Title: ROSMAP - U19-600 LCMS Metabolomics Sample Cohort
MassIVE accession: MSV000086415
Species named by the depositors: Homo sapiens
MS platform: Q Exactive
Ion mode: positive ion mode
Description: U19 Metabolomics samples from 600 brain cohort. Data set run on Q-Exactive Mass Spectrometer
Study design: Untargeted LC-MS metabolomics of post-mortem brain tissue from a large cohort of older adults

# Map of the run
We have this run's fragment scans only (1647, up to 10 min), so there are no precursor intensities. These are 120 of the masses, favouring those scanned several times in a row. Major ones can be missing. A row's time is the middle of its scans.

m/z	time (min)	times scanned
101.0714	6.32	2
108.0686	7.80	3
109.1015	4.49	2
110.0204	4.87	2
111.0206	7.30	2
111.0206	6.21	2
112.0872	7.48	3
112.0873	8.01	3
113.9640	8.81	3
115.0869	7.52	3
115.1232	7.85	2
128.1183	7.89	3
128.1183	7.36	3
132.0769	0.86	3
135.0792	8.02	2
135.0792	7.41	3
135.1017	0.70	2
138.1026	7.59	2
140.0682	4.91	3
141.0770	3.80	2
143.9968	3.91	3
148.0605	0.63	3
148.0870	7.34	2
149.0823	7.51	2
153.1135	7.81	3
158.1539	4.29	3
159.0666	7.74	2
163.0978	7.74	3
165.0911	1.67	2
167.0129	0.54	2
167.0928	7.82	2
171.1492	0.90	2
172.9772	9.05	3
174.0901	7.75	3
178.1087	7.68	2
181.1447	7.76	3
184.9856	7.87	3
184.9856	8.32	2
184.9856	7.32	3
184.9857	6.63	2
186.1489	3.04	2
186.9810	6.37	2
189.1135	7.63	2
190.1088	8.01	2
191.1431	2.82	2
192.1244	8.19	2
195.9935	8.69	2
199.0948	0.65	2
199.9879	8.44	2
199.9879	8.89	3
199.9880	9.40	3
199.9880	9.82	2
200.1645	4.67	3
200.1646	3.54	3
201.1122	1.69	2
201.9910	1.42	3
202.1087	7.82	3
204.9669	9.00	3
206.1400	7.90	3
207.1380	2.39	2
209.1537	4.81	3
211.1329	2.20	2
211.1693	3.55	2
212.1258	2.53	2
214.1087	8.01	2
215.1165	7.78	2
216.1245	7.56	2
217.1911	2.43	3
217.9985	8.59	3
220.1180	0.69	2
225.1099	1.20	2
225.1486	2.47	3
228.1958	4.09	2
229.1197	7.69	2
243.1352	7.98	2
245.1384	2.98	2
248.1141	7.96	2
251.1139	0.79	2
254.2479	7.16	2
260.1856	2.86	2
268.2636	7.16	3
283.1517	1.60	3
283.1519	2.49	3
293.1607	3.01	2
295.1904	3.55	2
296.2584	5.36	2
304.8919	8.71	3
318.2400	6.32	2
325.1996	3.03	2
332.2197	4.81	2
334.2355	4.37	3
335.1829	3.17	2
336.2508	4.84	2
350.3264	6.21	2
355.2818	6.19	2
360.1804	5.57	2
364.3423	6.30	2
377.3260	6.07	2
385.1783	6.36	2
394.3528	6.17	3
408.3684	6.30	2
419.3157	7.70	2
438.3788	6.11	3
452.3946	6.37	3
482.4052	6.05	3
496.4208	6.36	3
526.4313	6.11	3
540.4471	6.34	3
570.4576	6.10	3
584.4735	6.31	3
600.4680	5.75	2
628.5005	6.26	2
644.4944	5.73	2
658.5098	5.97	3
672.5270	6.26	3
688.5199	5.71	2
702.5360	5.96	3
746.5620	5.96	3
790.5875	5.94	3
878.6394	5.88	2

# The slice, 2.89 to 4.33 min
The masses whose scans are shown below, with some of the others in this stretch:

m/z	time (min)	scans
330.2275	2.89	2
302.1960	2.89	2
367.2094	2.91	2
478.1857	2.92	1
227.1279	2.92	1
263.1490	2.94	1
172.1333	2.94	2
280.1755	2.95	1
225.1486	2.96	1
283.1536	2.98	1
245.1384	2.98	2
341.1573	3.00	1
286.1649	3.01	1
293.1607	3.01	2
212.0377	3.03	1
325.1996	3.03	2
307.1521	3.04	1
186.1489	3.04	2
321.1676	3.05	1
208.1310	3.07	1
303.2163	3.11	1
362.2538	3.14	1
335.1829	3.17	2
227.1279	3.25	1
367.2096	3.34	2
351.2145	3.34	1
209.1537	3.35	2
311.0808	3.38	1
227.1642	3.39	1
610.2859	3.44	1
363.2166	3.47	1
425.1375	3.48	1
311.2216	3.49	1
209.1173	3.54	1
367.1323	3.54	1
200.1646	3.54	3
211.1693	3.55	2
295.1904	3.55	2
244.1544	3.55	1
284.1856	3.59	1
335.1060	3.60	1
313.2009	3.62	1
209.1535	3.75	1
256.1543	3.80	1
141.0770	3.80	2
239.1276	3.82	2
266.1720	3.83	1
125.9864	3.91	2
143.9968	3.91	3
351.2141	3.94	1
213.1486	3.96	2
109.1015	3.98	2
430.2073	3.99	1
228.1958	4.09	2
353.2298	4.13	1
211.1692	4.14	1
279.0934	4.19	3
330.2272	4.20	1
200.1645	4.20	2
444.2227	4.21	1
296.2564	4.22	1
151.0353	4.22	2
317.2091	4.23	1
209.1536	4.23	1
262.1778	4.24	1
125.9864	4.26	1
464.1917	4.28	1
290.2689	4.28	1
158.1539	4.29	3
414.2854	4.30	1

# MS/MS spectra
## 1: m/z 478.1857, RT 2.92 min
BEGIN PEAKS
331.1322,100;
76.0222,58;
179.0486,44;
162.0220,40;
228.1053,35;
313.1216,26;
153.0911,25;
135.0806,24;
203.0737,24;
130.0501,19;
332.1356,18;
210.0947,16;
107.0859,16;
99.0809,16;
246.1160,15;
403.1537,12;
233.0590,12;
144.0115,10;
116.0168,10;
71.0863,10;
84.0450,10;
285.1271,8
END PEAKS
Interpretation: Likely formula C19H31N3O9S ([M+H]+, ion C19H32N3O9S+). Confidence 0.98. Class: Carboxylic acids and derivatives.
Peaks:
- m/z 71.0863 C5H11+
- m/z 76.0222 C2H6NS+
- m/z 84.0450 C4H6NO+
- m/z 99.0809 C6H11O+
- m/z 107.0859 C8H11+
- m/z 116.0168 C4H6NOS+
- m/z 130.0501 C5H8NO3+
- m/z 135.0806 C9H11O+
- m/z 144.0115 C5H6NO2S+
- m/z 153.0911 C9H13O2+
- m/z 162.0220 C5H8NO3S+
- m/z 179.0486 C5H11N2O3S+
- m/z 203.0737 C9H15O3S+
- m/z 210.0947 C11H16NOS+
- m/z 228.1053 C11H18NO2S+
- m/z 246.1160 C11H20NO3S+
- m/z 285.1271 C13H21N2O3S+ loss of C6H11NO6
- m/z 313.1216 C14H21N2O4S+ loss of C5H11NO5
- m/z 331.1322 C14H23N2O5S+ loss of C5H9NO4
- m/z 403.1537 C17H27N2O7S+ loss of C2H5NO2
Structure candidates for C19H31N3O9S [M+H]+, most likely first:
- CCCCCC(=O)C(CC(=O)O)SCC(NC(=O)CCC(N)C(=O)O)C(=O)NCC(=O)O (in silico) (5%)
- NC(CCC(=O)NC(CSC1CC(=O)OC1CCCCCO)C(=O)NCC(=O)O)C(=O)O (in silico) (4%)
- CCCCCC(=O)CC(SCC(NC(=O)CCC(N)C(=O)O)C(=O)NCC(=O)O)C(=O)O (in silico) (3%)
- none of these (88%)

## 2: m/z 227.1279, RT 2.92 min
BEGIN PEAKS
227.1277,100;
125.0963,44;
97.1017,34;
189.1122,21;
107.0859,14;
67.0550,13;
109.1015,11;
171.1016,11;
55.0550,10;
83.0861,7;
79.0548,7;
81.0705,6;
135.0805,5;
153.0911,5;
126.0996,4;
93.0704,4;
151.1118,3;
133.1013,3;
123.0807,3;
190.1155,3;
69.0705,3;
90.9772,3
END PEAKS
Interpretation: Ion formula C12H19O4+; adduct and structure open. Confidence 1.00.
Peaks:
- m/z 55.0550 C4H7+ loss of C8H12O4
- m/z 67.0550 C5H7+ loss of C7H12O4
- m/z 69.0705 C5H9+ loss of C7H10O4
- m/z 79.0548 C6H7+ loss of C6H12O4
- m/z 81.0705 C6H9+ loss of C6H10O4
- m/z 83.0861 C6H11+ loss of C6H8O4
- m/z 93.0704 C7H9+ loss of C5H10O4
- m/z 97.1017 C7H13+ loss of C5H6O4
- m/z 107.0859 C8H11+ loss of C4H8O4
- m/z 109.1015 C8H13+ loss of C4H6O4
- m/z 123.0807 C8H11O+ loss of C4H8O3
- m/z 125.0963 C8H13O+ loss of C4H6O3
- m/z 133.1013 C10H13+ loss of C2H6O4
- m/z 135.0805 C9H11O+ loss of C3H8O3
- m/z 151.1118 C10H15O+ loss of C2H4O3
- m/z 153.0911 C9H13O2+ loss of C3H6O2
- m/z 171.1016 C9H15O3+ loss of C3H4O
- m/z 189.1122 C9H17O4+ loss of C3H2
- m/z 227.1277 C12H19O4+ precursor

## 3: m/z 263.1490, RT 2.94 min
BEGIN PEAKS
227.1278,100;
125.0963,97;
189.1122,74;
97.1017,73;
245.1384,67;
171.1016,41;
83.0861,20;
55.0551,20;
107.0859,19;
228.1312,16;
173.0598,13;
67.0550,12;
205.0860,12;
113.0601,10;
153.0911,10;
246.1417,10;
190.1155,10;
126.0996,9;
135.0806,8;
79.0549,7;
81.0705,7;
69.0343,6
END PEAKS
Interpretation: [M+H]+ of C12H22O6. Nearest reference: MG 9:1;O2; the fit is partial.
Peaks:
- m/z 55.0551 C4H7+
- m/z 67.0550 C5H7+ loss of C7H16O6
- m/z 69.0343 C4H5O+ loss of C8H18O5
- m/z 79.0549 C6H7+
- m/z 81.0705 C6H9+ loss of C6H14O6
- m/z 83.0861 C6H11+ loss of C6H12O6
- m/z 97.1017 C7H13+ loss of C5H10O6
- m/z 107.0859 C8H11+
- m/z 125.0963 C8H13O+ loss of C4H10O5
- m/z 135.0806 C9H11O+
- m/z 153.0911 C9H13O2+
- m/z 171.1016 C9H15O3+ loss of C3H8O3
- m/z 189.1122 C9H17O4+ loss of C3H6O2
- m/z 227.1278 C12H19O4+ loss of 2 H2O
- m/z 245.1384 C12H21O5+ loss of H2O

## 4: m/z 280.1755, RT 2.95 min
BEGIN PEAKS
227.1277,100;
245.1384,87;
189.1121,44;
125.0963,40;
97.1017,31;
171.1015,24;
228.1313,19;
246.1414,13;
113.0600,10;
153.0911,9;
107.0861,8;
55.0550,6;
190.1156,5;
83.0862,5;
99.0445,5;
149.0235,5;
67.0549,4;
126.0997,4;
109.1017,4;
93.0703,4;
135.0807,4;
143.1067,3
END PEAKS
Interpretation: Elutes with scan 3, and the two masses fit one molecule, C12H22O6, as [M+H]+ there and [M+NH4]+ here. So this ion is probably C12H26NO6+.
Peaks:
- m/z 55.0550 C4H7+
- m/z 67.0549 C5H7+
- m/z 83.0862 C6H11+ loss of C6H15NO6
- m/z 97.1017 C7H13+ loss of C5H13NO6
- m/z 99.0445 C5H7O2+
- m/z 107.0861 C8H11+
- m/z 113.0600 C6H9O2+
- m/z 125.0963 C8H13O+
- m/z 153.0911 C9H13O2+
- m/z 171.1015 C9H15O3+
- m/z 189.1121 C9H17O4+ loss of C3H9NO2
- m/z 227.1277 C12H19O4+ loss of 2 H2O + NH3
- m/z 245.1384 C12H21O5+ loss of H2O + NH3

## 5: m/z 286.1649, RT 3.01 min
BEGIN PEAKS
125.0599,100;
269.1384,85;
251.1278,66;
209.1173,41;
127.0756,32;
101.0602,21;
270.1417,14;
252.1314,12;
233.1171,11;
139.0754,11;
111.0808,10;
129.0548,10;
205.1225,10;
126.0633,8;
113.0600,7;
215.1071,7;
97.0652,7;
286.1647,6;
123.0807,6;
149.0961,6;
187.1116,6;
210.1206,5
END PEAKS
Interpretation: Ion formula C14H24NO5+; adduct and structure open. Confidence 1.00.
Peaks:
- m/z 97.0652 C6H9O+ loss of C8H15NO4
- m/z 101.0602 C5H9O2+ loss of C9H15NO3
- m/z 111.0808 C7H11O+ loss of C7H13NO4
- m/z 113.0600 C6H9O2+ loss of C8H15NO3
- m/z 123.0807 C8H11O+ loss of C6H13NO4
- m/z 125.0599 C7H9O2+ loss of C7H15NO3
- m/z 127.0756 C7H11O2+ loss of C7H13NO3
- m/z 129.0548 C6H9O3+ loss of C8H15NO2
- m/z 139.0754 C8H11O2+ loss of C6H13NO3
- m/z 149.0961 C10H13O+ loss of C4H11NO4
- m/z 187.1116 C13H15O+
- m/z 205.1225 C13H17O2+
- m/z 209.1173 C12H17O3+ loss of C2H7NO2
- m/z 215.1071 C14H15O2+
- m/z 233.1171 C14H17O3+ loss of 2 H2O + NH3
- m/z 251.1278 C14H19O4+ loss of H2O + NH3
- m/z 269.1384 C14H21O5+ loss of NH3
- m/z 286.1647 C14H24NO5+ precursor

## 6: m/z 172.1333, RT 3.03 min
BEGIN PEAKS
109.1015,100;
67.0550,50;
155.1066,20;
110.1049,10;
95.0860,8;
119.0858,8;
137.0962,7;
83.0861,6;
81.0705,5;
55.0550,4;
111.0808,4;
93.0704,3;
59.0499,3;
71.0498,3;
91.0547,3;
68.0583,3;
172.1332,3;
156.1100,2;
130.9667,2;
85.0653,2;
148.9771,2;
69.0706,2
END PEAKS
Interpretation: Likely formula C9H14O2 ([M+NH4]+, ion C9H18NO2+). Confidence 0.94.
Peaks:
- m/z 55.0550 C4H7+ loss of C5H11NO2
- m/z 67.0550 C5H7+ loss of C4H11NO2
- m/z 81.0705 C6H9+ loss of C3H9NO2
- m/z 83.0861 C6H11+ loss of C3H7NO2
- m/z 95.0860 C7H11+ loss of C2H7NO2
- m/z 109.1015 C8H13+ loss of CH5NO2
- m/z 111.0808 C7H11O+ loss of C2H7NO
- m/z 119.0858 C9H11+ loss of 2 H2O + NH3
- m/z 137.0962 C9H13O+ loss of H2O + NH3
- m/z 155.1066 C9H15O2+ loss of NH3
- m/z 172.1332 C9H18NO2+ precursor

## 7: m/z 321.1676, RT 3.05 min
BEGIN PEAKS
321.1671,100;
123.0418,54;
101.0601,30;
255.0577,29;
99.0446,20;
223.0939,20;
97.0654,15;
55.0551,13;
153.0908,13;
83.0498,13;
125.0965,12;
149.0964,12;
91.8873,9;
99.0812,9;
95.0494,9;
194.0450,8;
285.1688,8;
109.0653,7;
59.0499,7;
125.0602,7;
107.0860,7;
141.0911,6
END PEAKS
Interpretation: Fragments with one fitting formula: 149.0964 C10H13O+, 141.0911 C8H13O2+, 125.0965 C8H13O+, 125.0602 C7H9O2+, 109.0653 C7H9O+, 107.0860 C8H11+, 101.0601 C5H9O2+, 99.0446 C5H7O2+, 97.0654 C6H9O+, 95.0494 C6H7O+. Formula: undetermined. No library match.

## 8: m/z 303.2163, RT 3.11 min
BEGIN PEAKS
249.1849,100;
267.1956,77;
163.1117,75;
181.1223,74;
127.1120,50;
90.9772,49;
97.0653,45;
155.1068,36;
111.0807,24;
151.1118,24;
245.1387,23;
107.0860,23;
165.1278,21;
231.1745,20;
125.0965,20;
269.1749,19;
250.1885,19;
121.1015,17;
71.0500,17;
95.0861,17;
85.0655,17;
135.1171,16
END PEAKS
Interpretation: Likely formula C16H30O5 ([M+H]+, ion C16H31O5+). Confidence 0.93.
Peaks:
- m/z 71.0500 C4H7O+
- m/z 85.0655 C5H9O+
- m/z 95.0861 C7H11+
- m/z 97.0653 C6H9O+
- m/z 107.0860 C8H11+
- m/z 111.0807 C7H11O+ loss of C9H20O4
- m/z 121.1015 C9H13+
- m/z 125.0965 C8H13O+ loss of C8H18O4
- m/z 127.1120 C8H15O+ loss of C8H16O4
- m/z 135.1171 C10H15+
- m/z 151.1118 C10H15O+
- m/z 155.1068 C9H15O2+ loss of C7H16O3
- m/z 163.1117 C11H15O+
- m/z 165.1278 C11H17O+
- m/z 231.1745 C16H23O+
- m/z 245.1387 C12H21O5+ loss of C4H10
- m/z 249.1849 C16H25O2+ loss of 3 H2O
- m/z 267.1956 C16H27O3+ loss of 2 H2O
- m/z 269.1749 C15H25O4+

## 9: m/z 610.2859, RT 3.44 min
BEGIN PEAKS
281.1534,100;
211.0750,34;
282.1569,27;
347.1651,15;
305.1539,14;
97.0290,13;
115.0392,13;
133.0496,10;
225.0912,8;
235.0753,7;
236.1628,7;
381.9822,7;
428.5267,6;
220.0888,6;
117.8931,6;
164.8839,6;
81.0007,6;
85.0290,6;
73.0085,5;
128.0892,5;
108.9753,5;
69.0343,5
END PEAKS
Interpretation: [M+NH4]+ of C30H40O12; a weak lead is Aceroside III, OCC1(O)COC(OCC2OC(OC3CCCCc4ccc(O)c(c4)Oc4ccc(cc4)CC3)C(O)C(O)C2O)C1O or something close to it. Confidence 0.52.
Peaks:
- m/z 69.0343 C4H5O+
- m/z 85.0290 C4H5O2+
- m/z 97.0290 C5H5O2+
- m/z 115.0392 C5H7O3+
- m/z 133.0496 C5H9O4+
- m/z 211.0750 C14H11O2+
- m/z 225.0912 C15H13O2+
- m/z 235.0753 C16H11O2+
- m/z 281.1534 C19H21O2+
- m/z 305.1539 C21H21O2+
Structure candidates for C30H40O12 [M+NH4]+, most likely first:
- Aceroside III, OCC1(O)COC(OCC2OC(OC3CCCCc4ccc(O)c(c4)Oc4ccc(cc4)CC3)C(O)C(O)C2O)C1O (34%)
- OCC1(O)COC(OCC2OC(OC3CCCCc4ccc(O)c(c4)Oc4cccc(c4)CC3)C(O)C(O)C2O)C1O (13%)
- none of these (53%)

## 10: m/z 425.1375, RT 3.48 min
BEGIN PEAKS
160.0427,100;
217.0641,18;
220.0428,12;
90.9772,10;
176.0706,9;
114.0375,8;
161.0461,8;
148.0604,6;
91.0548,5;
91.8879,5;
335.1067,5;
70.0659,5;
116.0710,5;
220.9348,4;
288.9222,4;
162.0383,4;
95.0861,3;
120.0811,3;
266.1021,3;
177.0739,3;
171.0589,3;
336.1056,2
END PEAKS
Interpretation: Fragments with one fitting formula: 91.0548 C7H7+. Candidate ion formulas, none certain: C19H25N2O7S+, score 0.38. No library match.

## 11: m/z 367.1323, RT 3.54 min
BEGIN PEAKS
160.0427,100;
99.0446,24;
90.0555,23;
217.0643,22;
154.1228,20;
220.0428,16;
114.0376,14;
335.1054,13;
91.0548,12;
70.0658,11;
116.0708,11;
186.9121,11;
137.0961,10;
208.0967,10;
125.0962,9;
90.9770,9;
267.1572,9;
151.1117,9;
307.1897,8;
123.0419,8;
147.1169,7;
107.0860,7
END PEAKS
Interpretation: Tentative composition C17H23N2O5S+. Confidence 0.59.
Peaks:
- m/z 70.0658 C4H8N+
- m/z 90.0555 C3H8NO2+
- m/z 91.0548 C7H7+
- m/z 99.0446 C5H7O2+
- m/z 107.0860 C8H11+
- m/z 114.0376 C5H8NS+
- m/z 116.0708 C5H10NO2+
- m/z 125.0962 C8H13O+
- m/z 137.0961 C9H13O+
- m/z 147.1169 C11H15+
- m/z 151.1117 C10H15O+
- m/z 154.1228 C9H16NO+
- m/z 160.0427 C6H10NO2S+
- m/z 208.0967 C11H14NO3+ loss of C6H9NO2S
- m/z 217.0643 C8H13N2O3S+ loss of C9H10O2
- m/z 220.0428 C11H10NO2S+ loss of C6H13NO3

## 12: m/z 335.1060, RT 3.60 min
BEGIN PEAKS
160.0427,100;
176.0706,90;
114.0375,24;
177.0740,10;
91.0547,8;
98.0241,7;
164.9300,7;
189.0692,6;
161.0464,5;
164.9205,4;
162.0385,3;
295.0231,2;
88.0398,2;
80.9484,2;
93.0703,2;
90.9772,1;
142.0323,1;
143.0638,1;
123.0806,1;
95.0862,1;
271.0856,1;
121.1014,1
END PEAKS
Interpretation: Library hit: Penicillin G; C16H18N2O4S; [M+H]+; CC1(C)SC2C(NC(=O)Cc3ccccc3)C(=O)N2C1C(=O)O. (Carboxylic acids and derivatives).
Peaks:
- m/z 114.0375 C5H8NS+
- m/z 142.0323 C6H8NOS+ loss of C10H11NO3
- m/z 160.0427 C6H10NO2S+ loss of C10H9NO2
- m/z 162.0385 C9H8NS+ loss of C7H11NO4
- m/z 176.0706 C10H10NO2+ loss of C6H9NO2S
- m/z 189.0692 C7H13N2O2S+ loss of C9H6O2

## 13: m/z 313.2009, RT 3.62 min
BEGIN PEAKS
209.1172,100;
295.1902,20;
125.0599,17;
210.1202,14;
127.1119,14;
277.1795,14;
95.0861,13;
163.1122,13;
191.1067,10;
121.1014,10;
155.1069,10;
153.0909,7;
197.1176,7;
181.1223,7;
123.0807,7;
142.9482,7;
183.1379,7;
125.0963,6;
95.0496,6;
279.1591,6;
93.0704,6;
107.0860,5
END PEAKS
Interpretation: Ion formula C17H29O5+; adduct and structure open. Confidence 0.99.
Peaks:
- m/z 93.0704 C7H9+
- m/z 95.0496 C6H7O+
- m/z 95.0861 C7H11+
- m/z 107.0860 C8H11+
- m/z 121.1014 C9H13+ loss of C8H16O5
- m/z 123.0807 C8H11O+ loss of C9H18O4
- m/z 125.0599 C7H9O2+ loss of C10H20O3
- m/z 125.0963 C8H13O+ loss of C9H16O4
- m/z 127.1119 C8H15O+ loss of C9H14O4
- m/z 153.0909 C9H13O2+ loss of C8H16O3
- m/z 155.1069 C9H15O2+ loss of C8H14O3
- m/z 163.1122 C11H15O+ loss of C6H14O4
- m/z 181.1223 C11H17O2+ loss of C6H12O3
- m/z 183.1379 C11H19O2+ loss of C6H10O3
- m/z 197.1176 C11H17O3+ loss of C6H12O2
- m/z 209.1172 C12H17O3+ loss of C5H12O2
- m/z 279.1591 C16H23O4+
- m/z 295.1902 C17H27O4+ loss of H2O

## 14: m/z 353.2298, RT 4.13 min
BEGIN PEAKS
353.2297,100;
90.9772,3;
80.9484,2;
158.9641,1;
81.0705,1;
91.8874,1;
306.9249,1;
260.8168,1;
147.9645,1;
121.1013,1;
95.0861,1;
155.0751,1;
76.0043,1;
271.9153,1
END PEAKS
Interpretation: Ion formula C18H34NaO5+; adduct and structure open. Another ion of the same compound would help confirm this.

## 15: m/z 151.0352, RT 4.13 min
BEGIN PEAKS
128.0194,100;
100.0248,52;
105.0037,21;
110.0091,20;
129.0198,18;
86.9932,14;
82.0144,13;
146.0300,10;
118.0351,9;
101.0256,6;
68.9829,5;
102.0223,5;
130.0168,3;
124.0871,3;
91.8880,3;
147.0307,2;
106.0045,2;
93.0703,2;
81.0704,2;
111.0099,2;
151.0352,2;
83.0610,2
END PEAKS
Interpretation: Probably not a sample metabolite as such: magnesium adduct ion, MgC5H7N2O2+. Confidence 0.79.

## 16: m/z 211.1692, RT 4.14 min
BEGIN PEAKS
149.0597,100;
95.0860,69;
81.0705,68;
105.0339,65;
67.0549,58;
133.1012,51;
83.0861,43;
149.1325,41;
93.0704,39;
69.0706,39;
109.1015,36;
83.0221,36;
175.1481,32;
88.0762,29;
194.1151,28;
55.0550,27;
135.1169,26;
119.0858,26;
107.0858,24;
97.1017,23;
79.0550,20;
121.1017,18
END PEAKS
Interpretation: Likely formula C13H22O2 ([M+H]+, ion C13H23O2+). Confidence 0.84.
Peaks:
- m/z 55.0550 C4H7+ loss of C9H16O2
- m/z 67.0549 C5H7+ loss of C8H16O2
- m/z 69.0706 C5H9+ loss of C8H14O2
- m/z 79.0550 C6H7+ loss of C7H16O2
- m/z 81.0705 C6H9+ loss of C7H14O2
- m/z 83.0861 C6H11+ loss of C7H12O2
- m/z 93.0704 C7H9+ loss of C6H14O2
- m/z 95.0860 C7H11+ loss of C6H12O2
- m/z 97.1017 C7H13+ loss of C6H10O2
- m/z 107.0858 C8H11+ loss of C5H12O2
- m/z 109.1015 C8H13+ loss of C5H10O2
- m/z 121.1017 C9H13+ loss of C4H10O2
- m/z 133.1012 C10H13+
- m/z 135.1169 C10H15+ loss of C3H8O2
- m/z 149.1325 C11H17+ loss of C2H6O2
- m/z 175.1481 C13H19+ loss of 2 H2O

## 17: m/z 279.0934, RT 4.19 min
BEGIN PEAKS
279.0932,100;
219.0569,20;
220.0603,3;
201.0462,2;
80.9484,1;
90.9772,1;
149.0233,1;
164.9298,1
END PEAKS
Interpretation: Tentative composition C18H16OP+.

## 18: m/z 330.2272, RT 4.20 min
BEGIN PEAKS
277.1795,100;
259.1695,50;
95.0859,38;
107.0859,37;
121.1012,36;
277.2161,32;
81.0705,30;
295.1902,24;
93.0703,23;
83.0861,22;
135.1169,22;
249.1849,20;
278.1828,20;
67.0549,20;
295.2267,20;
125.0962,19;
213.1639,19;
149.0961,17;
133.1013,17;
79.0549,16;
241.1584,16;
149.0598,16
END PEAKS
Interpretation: Likely formula C17H28O5 ([M+NH4]+, ion C17H32NO5+). Confidence 0.87.
Peaks:
- m/z 67.0549 C5H7+
- m/z 79.0549 C6H7+
- m/z 81.0705 C6H9+
- m/z 83.0861 C6H11+
- m/z 93.0703 C7H9+
- m/z 95.0859 C7H11+
- m/z 107.0859 C8H11+
- m/z 121.1012 C9H13+
- m/z 125.0962 C8H13O+
- m/z 133.1013 C10H13+
- m/z 135.1169 C10H15+ loss of C7H17NO5
- m/z 149.0598 C9H9O2+
- m/z 149.0961 C10H13O+
- m/z 213.1639 C16H21+
- m/z 241.1584 C17H21O+
- m/z 249.1849 C16H25O2+
- m/z 259.1695 C17H23O2+
- m/z 295.1902 C17H27O4+ loss of H2O + NH3

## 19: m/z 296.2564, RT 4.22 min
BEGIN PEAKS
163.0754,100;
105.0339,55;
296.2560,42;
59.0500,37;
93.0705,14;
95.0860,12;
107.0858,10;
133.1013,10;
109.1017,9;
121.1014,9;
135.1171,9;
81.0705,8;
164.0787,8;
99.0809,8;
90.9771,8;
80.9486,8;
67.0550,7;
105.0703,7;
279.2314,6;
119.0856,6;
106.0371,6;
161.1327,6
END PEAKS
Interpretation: Fragments with one fitting formula: 95.0860 C7H11+, 93.0705 C7H9+, 81.0705 C6H9+. Formula: undetermined. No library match.

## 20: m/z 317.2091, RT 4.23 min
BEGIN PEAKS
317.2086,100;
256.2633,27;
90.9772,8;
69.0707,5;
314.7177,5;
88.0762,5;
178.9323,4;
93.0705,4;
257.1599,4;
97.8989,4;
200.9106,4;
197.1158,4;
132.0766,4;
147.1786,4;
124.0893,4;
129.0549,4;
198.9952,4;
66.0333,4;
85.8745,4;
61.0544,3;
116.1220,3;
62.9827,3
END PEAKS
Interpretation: Ion formula C18H30NaO3+; adduct and structure open. Another ion of the same compound would help confirm this.

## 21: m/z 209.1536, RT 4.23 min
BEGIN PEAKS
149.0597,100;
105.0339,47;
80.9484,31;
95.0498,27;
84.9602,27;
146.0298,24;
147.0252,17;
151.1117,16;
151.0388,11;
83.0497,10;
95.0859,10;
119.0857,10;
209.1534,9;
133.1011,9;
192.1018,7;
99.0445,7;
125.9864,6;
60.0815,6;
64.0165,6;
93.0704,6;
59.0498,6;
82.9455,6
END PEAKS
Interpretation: Tentative composition C13H21O2+. Some main peaks are unassigned, so the spectrum may be mixed.

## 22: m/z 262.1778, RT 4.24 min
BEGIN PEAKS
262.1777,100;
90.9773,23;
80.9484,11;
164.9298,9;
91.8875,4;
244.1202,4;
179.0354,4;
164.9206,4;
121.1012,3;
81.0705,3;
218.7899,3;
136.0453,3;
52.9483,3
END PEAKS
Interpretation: Reads as inorganic or metal-containing ion. Confidence 0.80.

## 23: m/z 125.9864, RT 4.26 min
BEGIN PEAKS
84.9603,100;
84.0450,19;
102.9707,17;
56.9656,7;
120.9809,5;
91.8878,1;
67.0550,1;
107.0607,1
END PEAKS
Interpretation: Probably not a sample metabolite as such: calcium adduct ion, CaC3H4NO2+. Confidence 0.65.

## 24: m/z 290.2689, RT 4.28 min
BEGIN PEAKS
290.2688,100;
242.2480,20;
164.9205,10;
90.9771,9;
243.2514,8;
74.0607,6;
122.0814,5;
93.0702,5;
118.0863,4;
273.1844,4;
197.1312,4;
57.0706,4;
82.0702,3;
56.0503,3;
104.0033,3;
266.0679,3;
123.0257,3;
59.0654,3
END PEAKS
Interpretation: Likely formula C16H35NO3 ([M+H]+, ion C16H36NO3+).

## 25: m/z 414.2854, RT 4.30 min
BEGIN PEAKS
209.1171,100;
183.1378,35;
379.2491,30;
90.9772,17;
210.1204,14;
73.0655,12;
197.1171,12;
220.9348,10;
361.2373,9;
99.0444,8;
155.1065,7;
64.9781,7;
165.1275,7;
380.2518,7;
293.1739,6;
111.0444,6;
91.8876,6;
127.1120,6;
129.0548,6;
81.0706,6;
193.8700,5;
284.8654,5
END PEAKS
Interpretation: Likely formula C22H36O6 ([M+NH4]+, ion C22H40NO6+). Confidence 0.89.
Peaks:
- m/z 73.0655 C4H9O+
- m/z 81.0706 C6H9+
- m/z 99.0444 C5H7O2+
- m/z 111.0444 C6H7O2+
- m/z 127.1120 C8H15O+
- m/z 129.0548 C6H9O3+
- m/z 155.1065 C9H15O2+
- m/z 165.1275 C11H17O+
- m/z 183.1378 C11H19O2+
- m/z 197.1171 C11H17O3+
- m/z 209.1171 C12H17O3+
- m/z 361.2373 C22H33O4+ loss of 2 H2O + NH3
- m/z 379.2491 C22H35O5+ loss of H2O + NH3

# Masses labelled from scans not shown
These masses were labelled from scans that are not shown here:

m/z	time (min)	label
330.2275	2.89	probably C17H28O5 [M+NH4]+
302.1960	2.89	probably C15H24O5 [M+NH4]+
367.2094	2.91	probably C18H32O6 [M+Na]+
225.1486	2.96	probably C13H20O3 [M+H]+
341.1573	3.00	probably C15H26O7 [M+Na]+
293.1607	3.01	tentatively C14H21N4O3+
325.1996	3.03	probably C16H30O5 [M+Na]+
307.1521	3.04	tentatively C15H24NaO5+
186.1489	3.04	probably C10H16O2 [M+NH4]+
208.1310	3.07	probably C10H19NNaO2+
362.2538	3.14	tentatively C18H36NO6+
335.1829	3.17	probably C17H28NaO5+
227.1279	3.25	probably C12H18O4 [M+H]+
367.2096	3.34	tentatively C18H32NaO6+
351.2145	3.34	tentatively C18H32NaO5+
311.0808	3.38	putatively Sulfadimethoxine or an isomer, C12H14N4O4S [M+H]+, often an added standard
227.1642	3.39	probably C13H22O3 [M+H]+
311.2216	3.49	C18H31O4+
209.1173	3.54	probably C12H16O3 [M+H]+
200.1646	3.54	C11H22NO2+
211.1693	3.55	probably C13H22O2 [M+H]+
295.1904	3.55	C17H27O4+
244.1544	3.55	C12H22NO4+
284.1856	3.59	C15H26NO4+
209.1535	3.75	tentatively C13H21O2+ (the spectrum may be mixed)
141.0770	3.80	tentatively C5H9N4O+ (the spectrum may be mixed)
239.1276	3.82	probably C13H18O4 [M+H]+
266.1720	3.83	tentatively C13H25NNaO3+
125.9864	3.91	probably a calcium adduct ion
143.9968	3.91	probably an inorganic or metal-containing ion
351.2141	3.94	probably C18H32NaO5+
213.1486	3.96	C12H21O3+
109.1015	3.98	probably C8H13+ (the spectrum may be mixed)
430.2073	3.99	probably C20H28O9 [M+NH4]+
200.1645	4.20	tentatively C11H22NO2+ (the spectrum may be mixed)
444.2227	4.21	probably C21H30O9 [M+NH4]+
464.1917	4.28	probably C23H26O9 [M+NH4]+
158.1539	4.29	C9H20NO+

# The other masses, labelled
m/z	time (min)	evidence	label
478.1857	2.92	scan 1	probably C19H31N3O9S [M+H]+
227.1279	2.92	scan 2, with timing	probably [M+H-2H2O]+ of the molecule that gives 263.1490 (tentatively MG 9:1;O2 or an isomer)
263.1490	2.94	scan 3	tentatively MG 9:1;O2 or an isomer, C12H22O6 [M+H]+
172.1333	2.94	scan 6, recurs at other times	probably C9H14O2 [M+NH4]+ (perhaps background, or a peak's tail)
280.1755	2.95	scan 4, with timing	probably [M+NH4]+ of the molecule that gives 263.1490 (tentatively MG 9:1;O2 or an isomer)
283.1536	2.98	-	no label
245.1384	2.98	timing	probably [M+H-H2O]+ of the molecule that gives 263.1490 (tentatively MG 9:1;O2 or an isomer)
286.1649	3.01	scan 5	C14H24NO5+
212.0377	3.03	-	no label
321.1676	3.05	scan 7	no label
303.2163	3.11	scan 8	probably C16H30O5 [M+H]+
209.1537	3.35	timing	probably [M+H-H2O]+ of the molecule that gives 227.1642 (C13H22O3)
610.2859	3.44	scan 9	tentatively Aceroside III or an isomer, C30H40O12 [M+NH4]+
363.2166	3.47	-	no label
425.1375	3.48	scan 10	no label
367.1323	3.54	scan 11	tentatively C17H23N2O5S+
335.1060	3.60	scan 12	putatively Penicillin G, C16H18N2O4S [M+H]+
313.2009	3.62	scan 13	C17H29O5+
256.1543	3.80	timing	probably [M+NH4]+ of the molecule that gives 239.1276 (C13H18O4)
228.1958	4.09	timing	probably [M+NH4]+ of the molecule that gives 211.1692 (C13H22O2)
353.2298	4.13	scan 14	probably C18H34NaO5+
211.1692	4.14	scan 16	probably C13H22O2 [M+H]+
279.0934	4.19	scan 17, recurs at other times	tentatively C18H16OP+ (perhaps background, or a peak's tail)
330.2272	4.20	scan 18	probably C17H28O5 [M+NH4]+
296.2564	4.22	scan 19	no label
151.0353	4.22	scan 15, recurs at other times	probably a magnesium adduct ion (perhaps background, or a peak's tail)
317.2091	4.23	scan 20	probably C18H30NaO3+
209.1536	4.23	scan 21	tentatively C13H21O2+ (the spectrum may be mixed)
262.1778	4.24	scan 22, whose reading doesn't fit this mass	no label
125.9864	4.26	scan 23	probably a calcium adduct ion
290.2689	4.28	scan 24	probably C16H35NO3 [M+H]+
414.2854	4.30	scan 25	probably C22H36O6 [M+NH4]+

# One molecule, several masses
- At 2.94 min, 4 masses probably come from one molecule, tentatively MG 9:1;O2 or an isomer (C12H22O6): 263.1490 [M+H]+, 280.1755 [M+NH4]+, 245.1384 [M+H-H2O]+ and 227.1279 [M+H-2H2O]+.
- At 3.39 min, 2 masses probably come from one molecule, C13H22O3: 227.1642 [M+H]+ and 209.1537 [M+H-H2O]+.
- At 3.82 min, 2 masses probably come from one molecule, C13H18O4: 239.1276 [M+H]+ and 256.1543 [M+NH4]+.
- At 4.14 min, 2 masses probably come from one molecule, C13H22O2: 211.1692 [M+H]+ and 228.1958 [M+NH4]+.